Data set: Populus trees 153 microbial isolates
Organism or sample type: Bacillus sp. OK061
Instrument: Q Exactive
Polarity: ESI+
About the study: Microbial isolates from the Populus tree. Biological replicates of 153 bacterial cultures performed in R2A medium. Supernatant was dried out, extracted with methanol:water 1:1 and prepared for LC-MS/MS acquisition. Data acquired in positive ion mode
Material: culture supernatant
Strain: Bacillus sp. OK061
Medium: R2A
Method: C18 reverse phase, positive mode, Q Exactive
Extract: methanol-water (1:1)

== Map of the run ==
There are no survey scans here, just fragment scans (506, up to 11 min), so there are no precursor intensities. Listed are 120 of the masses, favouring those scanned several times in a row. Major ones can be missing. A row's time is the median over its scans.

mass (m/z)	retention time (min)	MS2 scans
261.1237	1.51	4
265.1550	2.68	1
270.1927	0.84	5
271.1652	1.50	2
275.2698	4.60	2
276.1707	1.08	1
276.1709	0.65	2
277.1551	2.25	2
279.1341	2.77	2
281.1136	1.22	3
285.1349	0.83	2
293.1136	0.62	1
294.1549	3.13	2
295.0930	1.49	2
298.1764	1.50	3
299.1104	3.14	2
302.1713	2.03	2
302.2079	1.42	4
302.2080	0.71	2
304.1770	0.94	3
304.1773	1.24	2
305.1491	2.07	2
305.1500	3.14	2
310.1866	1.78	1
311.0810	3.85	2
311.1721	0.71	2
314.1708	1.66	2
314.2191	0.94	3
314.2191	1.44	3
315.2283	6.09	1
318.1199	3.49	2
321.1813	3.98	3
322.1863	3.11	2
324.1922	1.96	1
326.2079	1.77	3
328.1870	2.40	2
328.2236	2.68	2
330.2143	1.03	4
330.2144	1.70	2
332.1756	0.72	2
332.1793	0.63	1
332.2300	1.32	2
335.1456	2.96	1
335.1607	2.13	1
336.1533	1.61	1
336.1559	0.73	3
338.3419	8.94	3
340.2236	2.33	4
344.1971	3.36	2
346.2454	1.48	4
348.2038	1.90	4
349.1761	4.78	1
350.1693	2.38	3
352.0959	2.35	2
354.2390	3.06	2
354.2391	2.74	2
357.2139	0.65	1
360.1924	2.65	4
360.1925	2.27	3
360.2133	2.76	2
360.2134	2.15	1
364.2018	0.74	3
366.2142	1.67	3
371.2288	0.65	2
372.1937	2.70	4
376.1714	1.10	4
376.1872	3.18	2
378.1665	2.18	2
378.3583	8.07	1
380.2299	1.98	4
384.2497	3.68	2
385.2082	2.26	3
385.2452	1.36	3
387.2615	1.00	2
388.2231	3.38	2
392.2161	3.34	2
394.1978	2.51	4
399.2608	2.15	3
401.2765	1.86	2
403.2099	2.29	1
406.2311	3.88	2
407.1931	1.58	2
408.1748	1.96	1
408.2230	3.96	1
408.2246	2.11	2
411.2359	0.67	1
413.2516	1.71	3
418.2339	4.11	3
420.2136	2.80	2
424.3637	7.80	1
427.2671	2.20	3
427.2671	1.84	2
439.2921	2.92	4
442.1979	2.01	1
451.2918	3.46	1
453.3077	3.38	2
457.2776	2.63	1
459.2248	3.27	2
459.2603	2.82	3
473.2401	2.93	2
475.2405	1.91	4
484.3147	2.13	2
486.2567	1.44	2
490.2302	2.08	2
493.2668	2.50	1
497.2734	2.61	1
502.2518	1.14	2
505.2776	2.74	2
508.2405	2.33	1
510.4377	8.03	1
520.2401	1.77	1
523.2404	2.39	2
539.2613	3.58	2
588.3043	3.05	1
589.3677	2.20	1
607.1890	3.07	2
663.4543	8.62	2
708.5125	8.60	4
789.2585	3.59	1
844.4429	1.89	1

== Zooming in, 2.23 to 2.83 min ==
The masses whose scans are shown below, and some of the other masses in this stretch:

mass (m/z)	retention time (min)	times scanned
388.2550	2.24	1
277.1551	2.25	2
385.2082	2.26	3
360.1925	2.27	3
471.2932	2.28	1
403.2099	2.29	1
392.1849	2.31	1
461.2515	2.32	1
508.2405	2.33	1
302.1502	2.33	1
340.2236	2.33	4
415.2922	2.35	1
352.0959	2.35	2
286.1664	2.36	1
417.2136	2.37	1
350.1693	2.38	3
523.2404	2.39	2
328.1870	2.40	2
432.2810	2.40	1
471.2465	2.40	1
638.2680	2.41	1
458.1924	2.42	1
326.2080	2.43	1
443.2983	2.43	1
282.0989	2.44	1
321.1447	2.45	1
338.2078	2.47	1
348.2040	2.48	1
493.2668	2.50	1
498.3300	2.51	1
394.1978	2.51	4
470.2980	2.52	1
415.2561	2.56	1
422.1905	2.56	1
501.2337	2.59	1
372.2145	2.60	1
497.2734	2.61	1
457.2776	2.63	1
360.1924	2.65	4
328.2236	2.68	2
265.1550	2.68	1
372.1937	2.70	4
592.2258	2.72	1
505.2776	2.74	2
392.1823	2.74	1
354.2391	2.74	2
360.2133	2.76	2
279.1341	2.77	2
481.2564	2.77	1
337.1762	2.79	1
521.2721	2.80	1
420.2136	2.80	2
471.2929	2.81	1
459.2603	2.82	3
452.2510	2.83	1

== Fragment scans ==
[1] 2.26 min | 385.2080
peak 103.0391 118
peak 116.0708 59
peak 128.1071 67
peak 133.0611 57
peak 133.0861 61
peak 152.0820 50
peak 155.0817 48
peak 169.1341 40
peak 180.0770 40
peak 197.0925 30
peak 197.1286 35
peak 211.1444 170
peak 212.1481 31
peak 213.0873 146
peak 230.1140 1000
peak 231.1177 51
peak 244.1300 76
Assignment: C17H29N4O6+; most likely C17H28N4O6 as [M+H]+. No structure assigned.
Assigned peaks:
- 244.1300 C10H18N3O4+
- 230.1140 C9H16N3O4+
- 213.0873 C9H13N2O4+
- 211.1444 C11H19N2O2+
- 155.0817 C7H11N2O2+
- 152.0820 C7H10N3O+
- 133.0861 C6H13O3+
- 133.0611 C4H9N2O3+
- 128.1071 C7H14NO+
- 116.0708 C5H10NO2+
- 103.0391 C4H7O3+

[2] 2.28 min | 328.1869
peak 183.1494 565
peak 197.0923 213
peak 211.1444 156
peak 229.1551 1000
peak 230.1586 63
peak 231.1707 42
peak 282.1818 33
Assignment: C15H26N3O5+; most likely C15H25N3O5 as [M+H]+. No structure assigned. Likely class: Polypeptides.
Candidates for C15H25N3O5 [M+H]+, with the chance of each:
- CCC(C)C(NC(=O)C1CCCN1C(=O)CNC(C)=O)C(=O)O (in silico), p=0.14
- not listed, p=0.86
Assigned peaks:
- 231.1707 C11H23N2O3+ (C4H3NO2 lost)
- 229.1551 C11H21N2O3+ (C4H5NO2 lost)
- 211.1444 C11H19N2O2+
- 197.0923 C9H13N2O3+
- 183.1494 C10H19N2O+

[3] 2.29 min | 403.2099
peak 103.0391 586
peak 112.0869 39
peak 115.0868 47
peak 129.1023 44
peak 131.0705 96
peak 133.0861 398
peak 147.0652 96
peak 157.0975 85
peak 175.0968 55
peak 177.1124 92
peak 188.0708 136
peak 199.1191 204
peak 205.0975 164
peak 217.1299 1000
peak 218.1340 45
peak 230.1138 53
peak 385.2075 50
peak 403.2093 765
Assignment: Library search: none. No formula scored well. Small ions: 157.0975 C7H13N2O2+, 133.0861 C6H13O3+, 131.0705 C6H11O3+, 103.0391 C4H7O3+. Commonly read as 133.0861 (polyethylene glycol unit), though other structures fit.

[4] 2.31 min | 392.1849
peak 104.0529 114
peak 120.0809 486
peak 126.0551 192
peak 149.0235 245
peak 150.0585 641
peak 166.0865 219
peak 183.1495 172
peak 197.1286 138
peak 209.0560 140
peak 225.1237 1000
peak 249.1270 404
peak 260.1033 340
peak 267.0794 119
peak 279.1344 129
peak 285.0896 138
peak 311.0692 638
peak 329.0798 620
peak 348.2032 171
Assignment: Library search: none. No formula scored well. Small ions: 126.0551 C6H8NO2+, 120.0809 C8H10N+. Commonly read as 120.0809 (phenylalanine immonium), though other structures fit.

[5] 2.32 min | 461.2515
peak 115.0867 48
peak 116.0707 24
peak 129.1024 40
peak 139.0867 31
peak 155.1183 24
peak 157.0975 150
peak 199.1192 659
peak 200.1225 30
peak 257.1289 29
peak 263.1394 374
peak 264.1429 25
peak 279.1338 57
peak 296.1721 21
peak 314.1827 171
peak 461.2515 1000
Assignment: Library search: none. Ranked ion formulas (unconfirmed): C22H33N6O5+ 0.13. Small ions: 157.0975 C7H13N2O2+, 129.1024 C6H13N2O+, 115.0867 C5H11N2O+.

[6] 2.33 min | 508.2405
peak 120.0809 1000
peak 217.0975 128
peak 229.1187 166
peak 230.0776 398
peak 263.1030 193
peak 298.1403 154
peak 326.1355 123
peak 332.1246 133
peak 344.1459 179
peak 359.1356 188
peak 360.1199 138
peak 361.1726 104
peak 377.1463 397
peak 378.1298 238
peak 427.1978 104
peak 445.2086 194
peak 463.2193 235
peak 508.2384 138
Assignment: C23H34N5O8+; most likely C23H33N5O8 as [M+H]+. No structure assigned. Likely class: Polypeptides.
Assigned peaks:
- 508.2384 C23H34N5O8+ (precursor)
- 463.2193 C22H31N4O7+ (CH3NO lost)
- 445.2086 C22H29N4O6+ (CH5NO2 lost)
- 427.1978 C22H27N4O5+
- 378.1298 C17H20N3O7+
- 377.1463 C17H21N4O6+
- 361.1726 C14H25N4O7+
- 360.1199 C17H18N3O6+
- 359.1356 C17H19N4O5+
- 344.1459 C14H22N3O7+
- 332.1246 C16H18N3O5+
- 326.1355 C14H20N3O6+
- 298.1403 C13H20N3O5+
- 263.1030 C13H15N2O4+
- 230.0776 C8H12N3O5+
- 229.1187 C10H17N2O4+
- 217.0975 C12H13N2O2+
- 120.0809 C8H10N+

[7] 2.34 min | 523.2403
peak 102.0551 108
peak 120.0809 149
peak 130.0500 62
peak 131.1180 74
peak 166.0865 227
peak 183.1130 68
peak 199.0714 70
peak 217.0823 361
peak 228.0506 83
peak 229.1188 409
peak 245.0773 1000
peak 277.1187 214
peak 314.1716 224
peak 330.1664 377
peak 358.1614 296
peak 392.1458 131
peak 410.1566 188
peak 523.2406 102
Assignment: C24H35N4O9+; most likely C24H34N4O9 as [M+H]+. No structure assigned.
Assigned peaks:
- 523.2406 C24H35N4O9+ (precursor)
- 410.1566 C18H24N3O8+
- 392.1458 C18H22N3O7+
- 358.1614 C15H24N3O7+
- 330.1664 C14H24N3O6+
- 314.1716 C14H24N3O5+
- 277.1187 C14H17N2O4+
- 245.0773 C9H13N2O6+
- 229.1188 C10H17N2O4+
- 228.0506 C9H10NO6+
- 217.0823 C8H13N2O5+
- 199.0714 C8H11N2O4+
- 183.1130 C9H15N2O2+
- 166.0865 C9H12NO2+
- 131.1180 C6H15N2O+
- 130.0500 C5H8NO3+
- 120.0809 C8H10N+
- 102.0551 C4H8NO2+

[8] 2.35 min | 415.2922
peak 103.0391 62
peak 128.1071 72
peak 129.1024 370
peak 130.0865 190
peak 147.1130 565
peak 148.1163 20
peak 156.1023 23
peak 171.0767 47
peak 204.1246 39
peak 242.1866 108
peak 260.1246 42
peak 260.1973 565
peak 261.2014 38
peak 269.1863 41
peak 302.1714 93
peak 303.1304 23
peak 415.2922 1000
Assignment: C20H39N4O5+; most likely C20H38N4O5 as [M+H]+. No structure assigned. Likely class: Polypeptides.
Assigned peaks:
- 415.2922 C20H39N4O5+ (precursor)
- 302.1714 C13H24N3O5+
- 269.1863 C14H25N2O3+
- 260.1973 C12H26N3O3+
- 260.1246 C10H18N3O5+
- 242.1866 C12H24N3O2+
- 171.0767 C7H11N2O3+
- 156.1023 C8H14NO2+
- 147.1130 C6H15N2O2+
- 130.0865 C6H12NO2+
- 129.1024 C6H13N2O+
- 128.1071 C7H14NO+
- 103.0391 C4H7O3+

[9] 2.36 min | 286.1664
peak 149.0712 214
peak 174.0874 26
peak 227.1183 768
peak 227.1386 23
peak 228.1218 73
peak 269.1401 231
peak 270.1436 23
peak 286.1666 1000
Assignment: C15H20N5O+; most likely C15H19N5O as [M+H]+. No structure assigned.
Assigned peaks:
- 286.1666 C15H20N5O+ (precursor)
- 269.1401 C15H17N4O+ (NH3 lost)
- 227.1183 C14H15N2O+ (CH5N3 lost)
- 149.0712 C8H9N2O+

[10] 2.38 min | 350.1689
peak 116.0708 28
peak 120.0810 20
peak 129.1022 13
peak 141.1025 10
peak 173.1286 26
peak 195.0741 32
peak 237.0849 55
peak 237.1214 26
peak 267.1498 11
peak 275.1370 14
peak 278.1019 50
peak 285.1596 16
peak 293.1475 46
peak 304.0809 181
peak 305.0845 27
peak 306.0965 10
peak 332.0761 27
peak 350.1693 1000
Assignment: Elutes with scan 2, and together they fit one molecule, C15H25N3O5, as [M+H]+ there and [M+Na]+ here. The ion is then C15H25N3NaO5+.
Assigned peaks:
- 350.1693 C15H25N3NaO5+ (precursor)
- 293.1475 C13H22N2NaO4+ (C2H3NO lost)
- 275.1370 C13H20N2NaO3+ (C2H5NO2 lost)
- 237.1214 C10H18N2NaO3+
- 237.0849 C9H14N2NaO4+
- 195.0741 C7H12N2NaO3+
- 173.1286 C8H17N2O2+
- 141.1025 C7H13N2O+
- 129.1022 C6H13N2O+
- 120.0810 C8H10N+
- 116.0708 C5H10NO2+

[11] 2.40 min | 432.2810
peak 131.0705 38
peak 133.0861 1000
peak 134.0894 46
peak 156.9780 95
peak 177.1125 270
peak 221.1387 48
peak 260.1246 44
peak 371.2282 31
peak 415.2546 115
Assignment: C18H38O10, seen as [M+NH4]+; assigned to Nonaethylene glycol, OCCOCCOCCOCCOCCOCCOCCOCCOCCO. Likely class: Organooxygen compounds.
Candidates for C18H38O10 [M+NH4]+, with the chance of each:
- Nonaethylene glycol, OCCOCCOCCOCCOCCOCCOCCOCCOCCO, p=0.91
- not listed, p=0.09
Assigned peaks:
- 415.2546 C18H39O10+ (NH3 lost)
- 221.1387 C10H21O5+ from *CCOCCOCCOCCOCCO
- 177.1125 C8H17O4+ from *CCOCCOCCOCCO
- 133.0861 C6H13O3+ from *CCOCCOCCO

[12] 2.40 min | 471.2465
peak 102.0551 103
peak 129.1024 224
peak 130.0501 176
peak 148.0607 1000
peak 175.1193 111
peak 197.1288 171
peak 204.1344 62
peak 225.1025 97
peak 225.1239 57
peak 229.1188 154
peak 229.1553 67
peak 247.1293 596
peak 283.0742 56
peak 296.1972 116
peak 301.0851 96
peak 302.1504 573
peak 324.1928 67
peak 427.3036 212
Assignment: C21H35N4O8+; most likely C21H34N4O8 as [M+H]+. No structure assigned. Likely class: Polypeptides.
Assigned peaks:
- 324.1928 C16H26N3O4+
- 302.1504 C18H22O4+•
- 296.1972 C15H26N3O3+
- 247.1293 C10H19N2O5+
- 229.1553 C11H21N2O3+
- 229.1188 C10H17N2O4+
- 225.1239 C11H17N2O3+
- 225.1025 C14H13N2O+
- 204.1344 C8H18N3O3+
- 197.1288 C10H17N2O2+
- 175.1193 C6H15N4O2+
- 148.0607 C5H10NO4+
- 130.0501 C5H8NO3+
- 129.1024 C6H13N2O+
- 102.0551 C4H8NO2+

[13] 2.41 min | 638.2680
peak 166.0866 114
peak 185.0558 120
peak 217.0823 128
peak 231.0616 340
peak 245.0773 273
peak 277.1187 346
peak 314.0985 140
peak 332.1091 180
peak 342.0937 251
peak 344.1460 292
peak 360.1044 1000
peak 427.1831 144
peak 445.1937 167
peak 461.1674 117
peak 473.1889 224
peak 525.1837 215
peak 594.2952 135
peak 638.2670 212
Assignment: C28H40N5O12+; most likely C28H39N5O12 as [M+H]+. No structure assigned. Likely class: Carboxylic acids and derivatives.
Assigned peaks:
- 638.2670 C28H40N5O12+ (precursor)
- 525.1837 C22H29N4O11+
- 473.1889 C19H29N4O10+
- 445.1937 C18H29N4O9+
- 360.1044 C13H18N3O9+
- 344.1460 C14H22N3O7+
- 342.0937 C13H16N3O8+
- 332.1091 C12H18N3O8+
- 314.0985 C12H16N3O7+
- 277.1187 C14H17N2O4+
- 245.0773 C9H13N2O6+
- 231.0616 C8H11N2O6+
- 217.0823 C8H13N2O5+
- 185.0558 C7H9N2O4+
- 166.0866 C9H12NO2+

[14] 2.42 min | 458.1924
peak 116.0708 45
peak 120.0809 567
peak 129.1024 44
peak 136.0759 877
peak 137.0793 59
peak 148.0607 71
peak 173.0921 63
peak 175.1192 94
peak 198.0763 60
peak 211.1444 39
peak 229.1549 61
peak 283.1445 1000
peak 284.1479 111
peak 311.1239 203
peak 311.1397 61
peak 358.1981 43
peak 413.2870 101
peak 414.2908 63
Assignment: C23H28N3O7+; most likely C23H27N3O7 as [M+H]+. No structure assigned.
Candidates for C23H27N3O7 [M+H]+, with the chance of each:
- Phe-Tyr-Glu, NC(Cc1ccccc1)C(=O)NC(Cc1ccc(O)cc1)C(=O)NC(CCC(=O)O)C(=O)O, p=0.44
- Tyr-Phe-Glu, NC(Cc1ccc(O)cc1)C(=O)NC(Cc1ccccc1)C(=O)NC(CCC(=O)O)C(=O)O, p=0.05
- not listed, p=0.51
Assigned peaks:
- 311.1397 C18H19N2O3+
- 311.1239 C14H19N2O6+
- 283.1445 C17H19N2O2+
- 229.1549 C11H21N2O3+
- 198.0763 C9H12NO4+
- 173.0921 C7H13N2O3+
- 148.0607 C5H10NO4+
- 136.0759 C8H10NO+
- 129.1024 C6H13N2O+
- 120.0809 C8H10N+
- 116.0708 C5H10NO2+

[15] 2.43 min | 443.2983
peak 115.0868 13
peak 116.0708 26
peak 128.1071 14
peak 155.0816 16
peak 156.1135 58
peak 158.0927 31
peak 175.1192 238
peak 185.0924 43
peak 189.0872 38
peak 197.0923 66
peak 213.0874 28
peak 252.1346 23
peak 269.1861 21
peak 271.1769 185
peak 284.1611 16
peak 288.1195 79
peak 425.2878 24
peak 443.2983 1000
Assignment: C20H39N6O5+; most likely C20H38N6O5 as [M+H]+. No structure assigned. Likely class: Polypeptides.
Assigned peaks:
- 443.2983 C20H39N6O5+ (precursor)
- 425.2878 C20H37N6O4+ (H2O lost)
- 284.1611 C13H22N3O4+
- 271.1769 C12H23N4O3+
- 269.1861 C14H25N2O3+
- 252.1346 C12H18N3O3+
- 213.0874 C9H13N2O4+
- 197.0923 C9H13N2O3+
- 189.0872 C7H13N2O4+
- 185.0924 C8H13N2O3+
- 175.1192 C6H15N4O2+
- 158.0927 C6H12N3O2+
- 156.1135 C7H14N3O+
- 155.0816 C7H11N2O2+
- 128.1071 C7H14NO+
- 116.0708 C5H10NO2+
- 115.0868 C5H11N2O+

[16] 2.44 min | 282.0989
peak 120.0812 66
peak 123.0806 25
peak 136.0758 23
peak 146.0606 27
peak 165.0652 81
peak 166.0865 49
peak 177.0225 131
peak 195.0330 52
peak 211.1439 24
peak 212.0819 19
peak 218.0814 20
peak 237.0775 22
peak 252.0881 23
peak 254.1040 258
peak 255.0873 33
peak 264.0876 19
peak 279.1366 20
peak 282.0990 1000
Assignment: C14H12N5O2+; most likely C14H11N5O2 as [M+H]+. No structure assigned.
Assigned peaks:
- 282.0990 C14H12N5O2+ (precursor)
- 264.0876 C14H10N5O+ (H2O lost)
- 255.0873 C13H11N4O2+ (HCN lost)
- 254.1040 C13H12N5O+ (CO lost)
- 252.0881 C13H10N5O+ (CH2O lost)
- 237.0775 C13H9N4O+ (CH3NO lost)
- 212.0819 C12H10N3O+ (C2H2N2O lost)
- 165.0652 C8H9N2O2+
- 146.0606 C9H8NO+

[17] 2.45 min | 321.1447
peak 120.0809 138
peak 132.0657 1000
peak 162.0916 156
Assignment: C16H21N2O5+; most likely C16H20N2O5 as [M+H]+. No structure assigned. Likely class: Carboxylic acids and derivatives.
Candidates for C16H20N2O5 [M+H]+, with the chance of each:
- CC(=O)NC(Cc1ccccc1)C(=O)N1CC(O)CC1C(=O)O (in silico), p=0.23
- not listed, p=0.77
Assigned peaks:
- 162.0916 C10H12NO+
- 132.0657 C5H10NO3+
- 120.0809 C8H10N+

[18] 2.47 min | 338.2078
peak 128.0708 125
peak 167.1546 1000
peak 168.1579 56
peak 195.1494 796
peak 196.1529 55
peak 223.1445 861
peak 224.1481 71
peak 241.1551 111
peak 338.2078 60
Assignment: C17H28N3O4+; most likely C17H27N3O4 as [M+H]+. No structure assigned. Likely class: Carboxylic acids and derivatives.
Assigned peaks:
- 338.2078 C17H28N3O4+ (precursor)
- 241.1551 C12H21N2O3+ (C5H7NO lost)
- 223.1445 C12H19N2O2+
- 195.1494 C11H19N2O+
- 167.1546 C10H19N2+
- 128.0708 C6H10NO2+

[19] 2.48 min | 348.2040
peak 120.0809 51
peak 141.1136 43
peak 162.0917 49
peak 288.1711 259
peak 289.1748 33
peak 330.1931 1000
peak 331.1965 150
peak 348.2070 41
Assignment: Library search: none. No formula scored well. Mass differences fit H2O to 330.1931. Small ions: 120.0809 C8H10N+.

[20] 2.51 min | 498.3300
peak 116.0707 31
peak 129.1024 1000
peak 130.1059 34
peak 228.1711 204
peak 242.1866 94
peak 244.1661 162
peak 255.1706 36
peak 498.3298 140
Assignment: Tentative composition C24H44N5O6+. This scan alone may not settle the call.
Assigned peaks:
- 498.3298 C24H44N5O6+ (precursor)
- 244.1661 C11H22N3O3+
- 242.1866 C12H24N3O2+
- 228.1711 C11H22N3O2+
- 129.1024 C6H13N2O+

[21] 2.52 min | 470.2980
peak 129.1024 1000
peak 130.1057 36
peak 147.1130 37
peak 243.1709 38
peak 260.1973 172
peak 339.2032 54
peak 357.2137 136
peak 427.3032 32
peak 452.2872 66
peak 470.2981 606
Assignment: The ion is C22H40N5O6+.
Assigned peaks:
- 470.2981 C22H40N5O6+ (precursor)
- 452.2872 C22H38N5O5+ (H2O lost)
- 357.2137 C16H29N4O5+
- 339.2032 C16H27N4O4+
- 260.1973 C12H26N3O3+
- 129.1024 C6H13N2O+

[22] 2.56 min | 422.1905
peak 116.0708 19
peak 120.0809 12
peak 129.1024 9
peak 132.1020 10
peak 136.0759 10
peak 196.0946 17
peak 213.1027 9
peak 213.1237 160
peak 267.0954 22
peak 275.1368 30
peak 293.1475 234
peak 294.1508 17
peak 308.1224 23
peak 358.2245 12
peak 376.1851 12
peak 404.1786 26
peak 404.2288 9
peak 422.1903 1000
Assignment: C18H29N3NaO7+; most likely C18H29N3O7 as [M+Na]+. No structure assigned.
Assigned peaks:
- 422.1903 C18H29N3NaO7+ (precursor)
- 404.1786 C18H27N3NaO6+ (H2O lost)
- 376.1851 C17H27N3NaO5+ (CH2O2 lost)
- 308.1224 C12H19N3NaO5+
- 293.1475 C13H22N2NaO4+
- 275.1368 C13H20N2NaO3+
- 267.0954 C10H16N2NaO5+
- 213.1237 C10H17N2O3+
- 213.1027 C13H13N2O+
- 196.0946 C8H15NNaO3+
- 136.0759 C8H10NO+
- 132.1020 C6H14NO2+
- 120.0809 C8H10N+
- 116.0708 C5H10NO2+

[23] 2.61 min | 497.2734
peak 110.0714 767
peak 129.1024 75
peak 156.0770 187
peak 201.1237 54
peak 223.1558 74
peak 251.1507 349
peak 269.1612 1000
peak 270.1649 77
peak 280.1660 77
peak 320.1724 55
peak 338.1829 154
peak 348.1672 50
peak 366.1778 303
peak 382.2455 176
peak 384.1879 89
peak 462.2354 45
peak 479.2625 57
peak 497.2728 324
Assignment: C22H37N6O7+; most likely C22H36N6O7 as [M+H]+. No structure assigned. Likely class: Polypeptides.
Assigned peaks:
- 497.2728 C22H37N6O7+ (precursor)
- 479.2625 C22H35N6O6+ (H2O lost)
- 462.2354 C22H32N5O6+ (H2O + NH3 lost)
- 384.1879 C16H26N5O6+
- 382.2455 C18H32N5O4+
- 366.1778 C16H24N5O5+
- 348.1672 C16H22N5O4+
- 338.1829 C15H24N5O4+
- 320.1724 C15H22N5O3+
- 280.1660 C14H22N3O3+
- 269.1612 C12H21N4O3+
- 251.1507 C12H19N4O2+
- 223.1558 C11H19N4O+
- 201.1237 C9H17N2O3+
- 156.0770 C6H10N3O2+
- 129.1024 C6H13N2O+
- 110.0714 C5H8N3+

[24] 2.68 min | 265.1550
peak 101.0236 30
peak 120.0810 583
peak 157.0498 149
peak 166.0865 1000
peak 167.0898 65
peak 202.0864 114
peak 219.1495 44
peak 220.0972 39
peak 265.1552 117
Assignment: C14H21N2O3+; most likely C14H20N2O3 as [M+H]+. No structure assigned. Likely class: Carboxylic acids and derivatives.
Candidates for C14H20N2O3 [M+H]+, with the chance of each:
- Valylphenylalanine, CC(C)C(N)C(=O)NC(Cc1ccccc1)C(=O)O, p=0.14
- 2-(5-aminopentanoylamino)-3-phenylpropanoic acid, NCCCCC(=O)NC(Cc1ccccc1)C(=O)O, p=0.04
- not listed, p=0.82
Assigned peaks:
- 265.1552 C14H21N2O3+ (precursor)
- 219.1495 C13H19N2O+ (CH2O2 lost)
- 202.0864 C12H12NO2+
- 166.0865 C9H12NO2+ (C5H9NO lost)
- 120.0810 C8H10N+

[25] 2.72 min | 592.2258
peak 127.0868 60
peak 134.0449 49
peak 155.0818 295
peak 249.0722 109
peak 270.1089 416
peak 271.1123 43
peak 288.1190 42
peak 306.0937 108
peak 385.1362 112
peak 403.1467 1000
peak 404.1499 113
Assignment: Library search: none. Ranked ion formulas (unconfirmed): C26H34N5O11+ 0.12. Small ions: 155.0818 C7H11N2O2+, 127.0868 C6H11N2O+.

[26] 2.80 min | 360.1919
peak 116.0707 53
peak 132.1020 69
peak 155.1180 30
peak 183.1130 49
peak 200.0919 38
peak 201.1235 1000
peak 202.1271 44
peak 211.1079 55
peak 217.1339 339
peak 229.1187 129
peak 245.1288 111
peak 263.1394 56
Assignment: C19H26N3O4+; most likely C19H25N3O4 as [M+H]+. No structure assigned. Likely class: Polypeptides.
Candidates for C19H25N3O4 [M+H]+, with the chance of each:
- Pro-Phe-Pro, O=C(NC(Cc1ccccc1)C(=O)N1CCCC1C(=O)O)C1CCCN1, p=0.46
- Phe-Pro-Pro, NC(Cc1ccccc1)C(=O)N1CCCC1C(=O)N1CCCC1C(=O)O, p=0.19
- not listed, p=0.35
Assigned peaks:
- 263.1394 C14H19N2O3+ (C5H7NO lost)
- 245.1288 C14H17N2O2+
- 229.1187 C10H17N2O4+
- 217.1339 C13H17N2O+
- 211.1079 C10H15N2O3+
- 201.1235 C9H17N2O3+
- 183.1130 C9H15N2O2+
- 132.1020 C6H14NO2+
- 116.0707 C5H10NO2+

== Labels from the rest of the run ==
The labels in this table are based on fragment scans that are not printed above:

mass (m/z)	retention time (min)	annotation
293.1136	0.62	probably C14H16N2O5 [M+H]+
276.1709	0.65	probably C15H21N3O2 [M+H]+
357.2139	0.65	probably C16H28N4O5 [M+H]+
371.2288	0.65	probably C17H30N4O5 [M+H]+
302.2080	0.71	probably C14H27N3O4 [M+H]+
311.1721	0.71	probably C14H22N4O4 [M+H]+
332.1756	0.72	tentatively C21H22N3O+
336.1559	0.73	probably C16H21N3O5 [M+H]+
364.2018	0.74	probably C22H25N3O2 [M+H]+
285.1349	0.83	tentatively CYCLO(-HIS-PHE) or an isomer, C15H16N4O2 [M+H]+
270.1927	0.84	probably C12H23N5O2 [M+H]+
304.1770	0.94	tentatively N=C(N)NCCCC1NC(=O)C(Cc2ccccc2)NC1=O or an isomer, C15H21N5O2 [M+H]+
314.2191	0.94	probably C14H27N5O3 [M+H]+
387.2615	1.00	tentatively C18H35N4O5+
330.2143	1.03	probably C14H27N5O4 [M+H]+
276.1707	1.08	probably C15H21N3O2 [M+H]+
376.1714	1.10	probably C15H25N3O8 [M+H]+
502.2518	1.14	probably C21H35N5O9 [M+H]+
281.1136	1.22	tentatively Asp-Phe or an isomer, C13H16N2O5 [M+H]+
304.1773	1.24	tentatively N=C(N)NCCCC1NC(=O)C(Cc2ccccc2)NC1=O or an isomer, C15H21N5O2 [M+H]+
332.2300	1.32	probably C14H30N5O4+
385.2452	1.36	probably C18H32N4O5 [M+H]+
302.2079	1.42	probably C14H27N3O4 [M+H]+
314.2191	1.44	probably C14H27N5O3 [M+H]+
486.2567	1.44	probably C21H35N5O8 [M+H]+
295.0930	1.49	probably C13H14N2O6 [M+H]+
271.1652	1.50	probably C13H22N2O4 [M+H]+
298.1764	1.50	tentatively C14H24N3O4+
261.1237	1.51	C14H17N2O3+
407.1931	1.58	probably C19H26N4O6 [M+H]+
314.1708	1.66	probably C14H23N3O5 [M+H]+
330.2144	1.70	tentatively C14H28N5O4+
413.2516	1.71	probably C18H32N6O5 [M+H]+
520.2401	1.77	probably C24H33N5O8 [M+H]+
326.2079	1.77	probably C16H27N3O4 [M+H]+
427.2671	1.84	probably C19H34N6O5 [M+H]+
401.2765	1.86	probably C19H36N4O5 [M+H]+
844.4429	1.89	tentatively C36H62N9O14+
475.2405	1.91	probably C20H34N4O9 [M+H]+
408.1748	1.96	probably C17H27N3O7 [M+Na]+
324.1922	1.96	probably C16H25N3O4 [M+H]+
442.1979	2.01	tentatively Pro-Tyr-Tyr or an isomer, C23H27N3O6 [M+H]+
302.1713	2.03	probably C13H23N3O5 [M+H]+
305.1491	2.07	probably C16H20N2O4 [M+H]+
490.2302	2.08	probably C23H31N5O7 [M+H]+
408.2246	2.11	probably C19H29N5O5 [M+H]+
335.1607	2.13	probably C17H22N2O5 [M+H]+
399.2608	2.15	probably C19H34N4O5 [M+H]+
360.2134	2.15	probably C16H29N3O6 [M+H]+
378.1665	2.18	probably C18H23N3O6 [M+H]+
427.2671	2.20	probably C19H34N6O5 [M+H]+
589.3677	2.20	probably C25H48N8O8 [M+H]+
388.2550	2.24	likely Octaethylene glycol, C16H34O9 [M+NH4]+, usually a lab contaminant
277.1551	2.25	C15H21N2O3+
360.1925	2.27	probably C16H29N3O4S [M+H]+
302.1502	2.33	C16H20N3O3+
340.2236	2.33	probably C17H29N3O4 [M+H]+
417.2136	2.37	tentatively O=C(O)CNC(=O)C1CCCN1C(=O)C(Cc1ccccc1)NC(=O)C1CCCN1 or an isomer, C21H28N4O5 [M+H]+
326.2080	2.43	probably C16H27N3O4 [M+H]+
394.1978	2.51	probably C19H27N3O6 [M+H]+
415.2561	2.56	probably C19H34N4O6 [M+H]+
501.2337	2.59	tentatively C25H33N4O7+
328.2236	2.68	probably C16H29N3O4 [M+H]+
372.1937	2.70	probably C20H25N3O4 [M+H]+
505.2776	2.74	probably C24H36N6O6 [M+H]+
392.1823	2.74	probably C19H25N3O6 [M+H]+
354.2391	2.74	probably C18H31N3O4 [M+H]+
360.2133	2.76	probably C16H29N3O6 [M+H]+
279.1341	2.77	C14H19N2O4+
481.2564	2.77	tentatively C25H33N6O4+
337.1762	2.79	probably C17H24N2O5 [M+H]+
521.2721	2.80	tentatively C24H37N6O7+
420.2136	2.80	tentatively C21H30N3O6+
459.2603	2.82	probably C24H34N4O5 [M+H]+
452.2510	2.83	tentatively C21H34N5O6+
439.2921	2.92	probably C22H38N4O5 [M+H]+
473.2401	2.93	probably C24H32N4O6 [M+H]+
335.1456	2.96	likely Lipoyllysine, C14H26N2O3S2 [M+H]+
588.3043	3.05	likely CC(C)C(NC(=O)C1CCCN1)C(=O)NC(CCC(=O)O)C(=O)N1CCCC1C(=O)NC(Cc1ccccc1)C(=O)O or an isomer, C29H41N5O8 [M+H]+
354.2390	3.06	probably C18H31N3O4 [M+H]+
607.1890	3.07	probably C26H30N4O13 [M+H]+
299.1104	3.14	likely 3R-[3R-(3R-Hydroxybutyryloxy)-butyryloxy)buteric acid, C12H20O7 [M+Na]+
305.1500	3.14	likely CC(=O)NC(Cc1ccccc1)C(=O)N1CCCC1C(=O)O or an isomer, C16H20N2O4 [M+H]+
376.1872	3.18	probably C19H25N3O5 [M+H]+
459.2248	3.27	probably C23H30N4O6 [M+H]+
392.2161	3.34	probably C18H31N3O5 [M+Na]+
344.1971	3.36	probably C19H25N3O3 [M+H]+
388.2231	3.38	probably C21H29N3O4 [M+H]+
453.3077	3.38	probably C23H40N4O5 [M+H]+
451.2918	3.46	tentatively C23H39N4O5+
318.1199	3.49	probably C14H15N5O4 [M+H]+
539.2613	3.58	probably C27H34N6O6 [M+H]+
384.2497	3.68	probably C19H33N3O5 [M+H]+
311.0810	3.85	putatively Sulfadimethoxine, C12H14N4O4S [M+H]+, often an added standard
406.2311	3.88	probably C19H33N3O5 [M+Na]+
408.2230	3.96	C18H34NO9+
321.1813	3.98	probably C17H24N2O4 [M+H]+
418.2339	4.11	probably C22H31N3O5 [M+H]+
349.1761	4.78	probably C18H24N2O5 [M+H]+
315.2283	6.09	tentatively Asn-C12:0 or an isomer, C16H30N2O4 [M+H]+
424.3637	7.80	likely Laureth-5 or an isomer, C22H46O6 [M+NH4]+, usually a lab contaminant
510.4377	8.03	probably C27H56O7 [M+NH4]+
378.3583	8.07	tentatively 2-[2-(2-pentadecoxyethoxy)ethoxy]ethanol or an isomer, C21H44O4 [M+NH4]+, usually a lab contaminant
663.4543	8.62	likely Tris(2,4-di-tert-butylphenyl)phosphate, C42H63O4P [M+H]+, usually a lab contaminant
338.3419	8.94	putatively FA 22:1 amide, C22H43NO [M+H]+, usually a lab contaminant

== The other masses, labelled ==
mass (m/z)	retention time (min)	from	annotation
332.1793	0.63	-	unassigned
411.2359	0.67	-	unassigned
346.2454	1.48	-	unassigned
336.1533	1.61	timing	probably [M+Na]+ of the molecule that gives 314.1708 (C14H23N3O5)
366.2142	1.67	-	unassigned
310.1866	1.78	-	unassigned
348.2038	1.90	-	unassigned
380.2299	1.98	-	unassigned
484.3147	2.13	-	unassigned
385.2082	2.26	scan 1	probably C17H28N4O6 [M+H]+
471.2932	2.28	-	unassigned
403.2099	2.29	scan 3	unassigned
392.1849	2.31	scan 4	unassigned
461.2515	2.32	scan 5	unassigned
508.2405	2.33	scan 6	probably C23H33N5O8 [M+H]+
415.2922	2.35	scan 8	probably C20H38N4O5 [M+H]+
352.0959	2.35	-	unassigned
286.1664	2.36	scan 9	probably C15H19N5O [M+H]+
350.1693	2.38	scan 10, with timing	probably [M+Na]+ of the molecule that gives 328.1870 (C15H25N3O5)
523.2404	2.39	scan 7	probably C24H34N4O9 [M+H]+
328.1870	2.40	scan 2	probably C15H25N3O5 [M+H]+
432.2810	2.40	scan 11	Nonaethylene glycol, C18H38O10 [M+NH4]+, usually a lab contaminant
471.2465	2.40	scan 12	probably C21H34N4O8 [M+H]+
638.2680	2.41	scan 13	probably C28H39N5O12 [M+H]+
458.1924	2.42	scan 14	probably C23H27N3O7 [M+H]+
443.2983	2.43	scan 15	probably C20H38N6O5 [M+H]+
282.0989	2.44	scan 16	probably C14H11N5O2 [M+H]+
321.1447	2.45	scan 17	probably C16H20N2O5 [M+H]+
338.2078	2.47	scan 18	probably C17H27N3O4 [M+H]+
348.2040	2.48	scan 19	unassigned
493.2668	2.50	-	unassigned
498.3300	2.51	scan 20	tentatively C24H44N5O6+
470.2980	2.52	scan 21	C22H40N5O6+
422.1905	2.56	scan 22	probably C18H29N3O7 [M+Na]+
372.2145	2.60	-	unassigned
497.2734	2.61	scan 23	probably C22H36N6O7 [M+H]+
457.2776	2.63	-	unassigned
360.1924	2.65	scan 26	probably C19H25N3O4 [M+H]+
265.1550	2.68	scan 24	probably C14H20N2O3 [M+H]+
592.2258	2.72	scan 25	unassigned
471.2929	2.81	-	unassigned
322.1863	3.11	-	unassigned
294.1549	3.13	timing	probably [M+NH4]+ of the molecule that gives 299.1104 (C12H20O7)
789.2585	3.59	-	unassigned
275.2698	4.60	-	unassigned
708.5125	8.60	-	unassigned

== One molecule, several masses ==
- At 1.66 min, 2 masses probably come from one molecule, C14H23N3O5: 314.1708 [M+H]+ and 336.1533 [M+Na]+.
- At 2.40 min, 2 masses probably come from one molecule, C15H25N3O5: 328.1870 [M+H]+ and 350.1693 [M+Na]+.
- At 3.14 min, 2 masses probably come from one molecule, likely 3R-[3R-(3R-Hydroxybutyryloxy)-butyryloxy)buteric acid (C12H20O7): 299.1104 [M+Na]+ and 294.1549 [M+NH4]+.